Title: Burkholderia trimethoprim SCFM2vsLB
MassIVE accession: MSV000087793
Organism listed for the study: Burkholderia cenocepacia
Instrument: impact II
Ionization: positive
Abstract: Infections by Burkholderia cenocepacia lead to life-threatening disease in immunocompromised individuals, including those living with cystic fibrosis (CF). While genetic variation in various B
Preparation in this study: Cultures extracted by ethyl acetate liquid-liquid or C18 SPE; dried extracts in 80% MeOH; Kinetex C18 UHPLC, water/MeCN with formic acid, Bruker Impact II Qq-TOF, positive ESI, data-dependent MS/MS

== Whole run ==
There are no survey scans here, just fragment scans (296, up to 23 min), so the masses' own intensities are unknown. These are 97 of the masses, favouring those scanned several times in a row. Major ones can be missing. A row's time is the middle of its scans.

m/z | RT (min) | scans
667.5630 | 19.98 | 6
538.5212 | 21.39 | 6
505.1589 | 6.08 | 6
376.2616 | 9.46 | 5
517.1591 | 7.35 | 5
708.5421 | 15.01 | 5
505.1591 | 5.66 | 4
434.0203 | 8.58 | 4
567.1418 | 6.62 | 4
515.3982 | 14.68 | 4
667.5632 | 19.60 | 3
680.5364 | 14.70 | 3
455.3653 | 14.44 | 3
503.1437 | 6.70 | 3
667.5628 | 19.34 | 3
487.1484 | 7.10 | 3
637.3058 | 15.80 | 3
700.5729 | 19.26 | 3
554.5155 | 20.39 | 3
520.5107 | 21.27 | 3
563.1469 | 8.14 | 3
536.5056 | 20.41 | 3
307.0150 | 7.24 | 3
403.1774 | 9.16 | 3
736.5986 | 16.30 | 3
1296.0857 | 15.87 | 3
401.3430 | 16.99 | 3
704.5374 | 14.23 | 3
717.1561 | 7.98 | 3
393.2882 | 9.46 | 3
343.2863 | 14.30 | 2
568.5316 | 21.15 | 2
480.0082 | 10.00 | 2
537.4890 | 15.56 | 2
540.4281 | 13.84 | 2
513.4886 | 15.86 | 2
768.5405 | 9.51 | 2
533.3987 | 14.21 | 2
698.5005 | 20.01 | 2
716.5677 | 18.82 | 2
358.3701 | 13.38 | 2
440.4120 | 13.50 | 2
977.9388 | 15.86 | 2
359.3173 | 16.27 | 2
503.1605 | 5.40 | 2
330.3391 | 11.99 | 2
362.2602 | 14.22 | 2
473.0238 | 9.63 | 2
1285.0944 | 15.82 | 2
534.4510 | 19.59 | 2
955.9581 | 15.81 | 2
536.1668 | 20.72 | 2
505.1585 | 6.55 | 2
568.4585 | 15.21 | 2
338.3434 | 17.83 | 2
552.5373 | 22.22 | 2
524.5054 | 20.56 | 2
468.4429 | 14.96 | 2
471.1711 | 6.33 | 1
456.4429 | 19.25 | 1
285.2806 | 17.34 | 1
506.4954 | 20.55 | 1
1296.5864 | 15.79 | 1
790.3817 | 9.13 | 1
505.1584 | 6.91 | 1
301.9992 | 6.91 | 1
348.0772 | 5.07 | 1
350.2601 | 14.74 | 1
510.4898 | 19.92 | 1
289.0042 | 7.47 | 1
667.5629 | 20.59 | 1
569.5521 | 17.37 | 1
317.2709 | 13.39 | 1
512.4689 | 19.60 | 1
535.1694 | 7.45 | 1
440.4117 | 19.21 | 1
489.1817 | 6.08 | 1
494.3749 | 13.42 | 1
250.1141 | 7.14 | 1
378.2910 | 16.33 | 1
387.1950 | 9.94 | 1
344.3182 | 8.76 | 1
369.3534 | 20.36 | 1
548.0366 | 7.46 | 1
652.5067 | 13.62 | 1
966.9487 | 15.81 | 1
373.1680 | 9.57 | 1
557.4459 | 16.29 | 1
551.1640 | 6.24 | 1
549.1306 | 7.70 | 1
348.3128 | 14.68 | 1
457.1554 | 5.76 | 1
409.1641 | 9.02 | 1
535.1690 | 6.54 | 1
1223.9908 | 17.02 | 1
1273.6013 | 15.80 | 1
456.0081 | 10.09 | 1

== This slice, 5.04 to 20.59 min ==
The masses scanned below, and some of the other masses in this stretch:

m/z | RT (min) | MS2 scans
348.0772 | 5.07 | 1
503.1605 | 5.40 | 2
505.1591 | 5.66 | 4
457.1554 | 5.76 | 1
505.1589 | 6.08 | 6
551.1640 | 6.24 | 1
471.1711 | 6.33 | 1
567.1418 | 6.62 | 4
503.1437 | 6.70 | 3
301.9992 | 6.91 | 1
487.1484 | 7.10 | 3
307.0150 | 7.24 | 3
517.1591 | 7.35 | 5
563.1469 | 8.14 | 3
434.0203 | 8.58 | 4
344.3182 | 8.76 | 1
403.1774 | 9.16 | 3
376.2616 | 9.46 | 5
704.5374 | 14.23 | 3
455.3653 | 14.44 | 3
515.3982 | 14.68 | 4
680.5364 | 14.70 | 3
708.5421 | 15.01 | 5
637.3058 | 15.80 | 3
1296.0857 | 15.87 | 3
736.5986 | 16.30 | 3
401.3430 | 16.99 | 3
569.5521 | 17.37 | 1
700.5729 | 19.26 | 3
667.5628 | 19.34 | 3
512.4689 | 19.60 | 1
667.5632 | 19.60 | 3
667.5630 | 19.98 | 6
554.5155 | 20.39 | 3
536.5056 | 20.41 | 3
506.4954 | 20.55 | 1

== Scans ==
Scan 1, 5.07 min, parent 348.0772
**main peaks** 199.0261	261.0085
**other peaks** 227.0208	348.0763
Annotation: Ion formula probably C14H22NO3S3+. This scan alone may not settle the call.
Peak formulas, by exact mass:
  199.0261: C9H11OS2+ (C5H11NO2S lost)
  227.0208: C10H11O2S2+ (C4H11NOS lost)
  261.0085: C10H13O2S3+ (C4H9NO lost)
  348.0763: precursor

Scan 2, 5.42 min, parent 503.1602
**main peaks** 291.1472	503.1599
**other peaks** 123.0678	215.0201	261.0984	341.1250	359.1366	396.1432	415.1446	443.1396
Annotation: Ranked ion formulas (unconfirmed): C25H27O11+ 0.17. Precursor loses C2H4O2 to 443.1396.

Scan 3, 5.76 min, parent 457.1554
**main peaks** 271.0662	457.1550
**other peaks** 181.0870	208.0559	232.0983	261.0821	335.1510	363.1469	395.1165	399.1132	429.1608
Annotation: Ion C22H25N4O5S+, likely [M+H]+ of C22H24N4O5S; structure open.
Peak formulas, by exact mass:
  181.0870: C10H13O3+
  208.0559: C9H10N3OS+
  232.0983: C13H14NO3+
  335.1510: C19H19N4O2+ (C3H6O3S lost)
  395.1165: C20H19N4O3S+ (C2H6O2 lost)
  399.1132: C19H19N4O4S+ (C3H6O lost)
  429.1608: C21H25N4O4S+ (CO lost)
  457.1550: precursor

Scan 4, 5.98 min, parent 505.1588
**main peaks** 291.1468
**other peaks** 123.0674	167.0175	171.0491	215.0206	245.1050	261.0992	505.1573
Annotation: Ion formula probably C23H29N4O5S2+.
Peak formulas, by exact mass:
  167.0175: C8H7O2S+
  171.0491: C8H11O2S+
  505.1573: precursor

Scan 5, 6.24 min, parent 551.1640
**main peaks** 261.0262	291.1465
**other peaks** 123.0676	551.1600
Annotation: Ranked ion formulas (unconfirmed): C22H31O16+ 0.24; C19H35O16S+ 0.09.

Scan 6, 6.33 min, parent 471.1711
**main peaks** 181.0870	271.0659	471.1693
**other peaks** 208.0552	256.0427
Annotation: Ion formula probably C23H27N4O5S+.
Peak formulas, by exact mass:
  181.0870: C10H13O3+
  208.0552: C9H10N3OS+
  471.1693: precursor

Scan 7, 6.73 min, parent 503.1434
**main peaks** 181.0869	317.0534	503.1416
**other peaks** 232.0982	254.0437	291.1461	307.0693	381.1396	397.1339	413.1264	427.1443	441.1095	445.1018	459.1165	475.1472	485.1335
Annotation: Ion C23H27N4O5S2+, likely [M+H]+ of C23H26N4O5S2; structure open.
Peak formulas, by exact mass:
  181.0869: C10H13O3+
  232.0982: C13H14NO3+
  441.1095: C21H21N4O3S2+ (C2H6O2 lost)
  445.1018: C20H21N4O4S2+ (C3H6O lost)
  459.1165: C21H23N4O4S2+ (C2H4O lost)
  475.1472: C22H27N4O4S2+ (CO lost)
  485.1335: C23H25N4O4S2+ (H2O lost)
  503.1416: precursor

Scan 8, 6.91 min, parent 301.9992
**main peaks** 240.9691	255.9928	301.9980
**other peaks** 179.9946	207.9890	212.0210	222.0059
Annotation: Reads as metal adduct ion.

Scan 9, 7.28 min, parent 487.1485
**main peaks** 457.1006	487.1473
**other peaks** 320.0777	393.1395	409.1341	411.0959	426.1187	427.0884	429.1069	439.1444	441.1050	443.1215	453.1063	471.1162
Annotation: Ranked ion formulas (unconfirmed): C21H27O13+ 0.22. Precursor loses CH4S to 439.1444.

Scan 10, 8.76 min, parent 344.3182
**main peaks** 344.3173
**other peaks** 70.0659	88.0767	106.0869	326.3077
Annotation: Ion formula C20H42NO3+; adduct and structure open.
Peak formulas, by exact mass:
  70.0659: C4H8N+
  88.0767: C4H10NO+
  106.0869: C4H12NO2+
  326.3077: C20H40NO2+ (H2O lost)
  344.3173: precursor
Chance of each structure for C20H41NO3 [M+H]+:
  N,N-bis(2-hydroxyethyl)hexadecanamide, CCCCCCCCCCCCCCCC(=O)N(CCO)CCO (0.23)
  something else (0.77)

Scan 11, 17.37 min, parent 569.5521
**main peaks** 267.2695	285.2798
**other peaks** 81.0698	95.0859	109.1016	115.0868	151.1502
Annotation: Ion formula C36H73O4+; adduct and structure open.
Peak formulas, by exact mass:
  81.0698: C6H9+
  95.0859: C7H11+
  109.1016: C8H13+
  151.1502: C11H19+
  267.2695: C18H35O+
  285.2798: C18H37O2+

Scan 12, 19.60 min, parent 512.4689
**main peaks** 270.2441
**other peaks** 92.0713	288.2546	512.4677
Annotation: Ion formula probably C31H62NO4+.
Peak formulas, by exact mass:
  92.0713: C3H10NO2+
  270.2441: C16H32NO2+
  288.2546: C16H34NO3+
  512.4677: precursor

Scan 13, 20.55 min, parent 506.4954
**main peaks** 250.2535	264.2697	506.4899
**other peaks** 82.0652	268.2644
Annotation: Ion C33H64NO2+, likely [M+H-H2O]+ of C33H65NO3; structure open. Class: Sphingolipids.
Peak formulas, by exact mass:
  82.0652: C5H8N+
  250.2535: C17H32N+
  264.2697: C18H34N+
  268.2644: C17H34NO+

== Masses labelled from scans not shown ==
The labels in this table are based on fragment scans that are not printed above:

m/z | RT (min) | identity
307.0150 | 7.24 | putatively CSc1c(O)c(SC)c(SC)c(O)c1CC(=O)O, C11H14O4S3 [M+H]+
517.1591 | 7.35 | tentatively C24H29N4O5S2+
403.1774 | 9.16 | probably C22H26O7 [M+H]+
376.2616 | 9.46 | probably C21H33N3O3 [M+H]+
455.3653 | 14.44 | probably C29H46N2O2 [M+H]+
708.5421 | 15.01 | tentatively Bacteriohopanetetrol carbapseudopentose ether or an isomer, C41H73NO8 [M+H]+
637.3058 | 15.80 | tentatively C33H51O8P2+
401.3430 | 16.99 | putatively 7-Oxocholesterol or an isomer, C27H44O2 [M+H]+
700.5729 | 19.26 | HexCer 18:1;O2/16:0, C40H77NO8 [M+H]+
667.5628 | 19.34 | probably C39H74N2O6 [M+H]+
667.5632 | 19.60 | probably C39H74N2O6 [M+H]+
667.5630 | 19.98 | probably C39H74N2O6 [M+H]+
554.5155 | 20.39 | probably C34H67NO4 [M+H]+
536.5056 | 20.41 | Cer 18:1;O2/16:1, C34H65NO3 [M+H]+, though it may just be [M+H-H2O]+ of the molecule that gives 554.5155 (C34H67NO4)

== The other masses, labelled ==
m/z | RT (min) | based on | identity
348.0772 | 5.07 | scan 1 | tentatively C14H22NO3S3+
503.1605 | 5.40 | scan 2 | no label
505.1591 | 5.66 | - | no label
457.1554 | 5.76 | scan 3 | probably C22H24N4O5S [M+H]+
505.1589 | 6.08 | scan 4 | tentatively C23H29N4O5S2+
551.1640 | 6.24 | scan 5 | no label
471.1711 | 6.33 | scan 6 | tentatively C23H27N4O5S+
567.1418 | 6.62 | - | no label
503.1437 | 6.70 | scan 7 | probably C23H26N4O5S2 [M+H]+
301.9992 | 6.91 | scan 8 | probably a metal adduct ion
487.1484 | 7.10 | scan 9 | no label
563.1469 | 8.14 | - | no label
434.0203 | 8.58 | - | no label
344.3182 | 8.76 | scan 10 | C20H42NO3+
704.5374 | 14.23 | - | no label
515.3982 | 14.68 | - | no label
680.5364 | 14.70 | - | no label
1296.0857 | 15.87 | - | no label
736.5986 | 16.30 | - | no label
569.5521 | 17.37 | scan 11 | C36H73O4+
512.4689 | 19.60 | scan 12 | tentatively C31H62NO4+
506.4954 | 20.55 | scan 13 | probably C33H65NO3 [M+H-H2O]+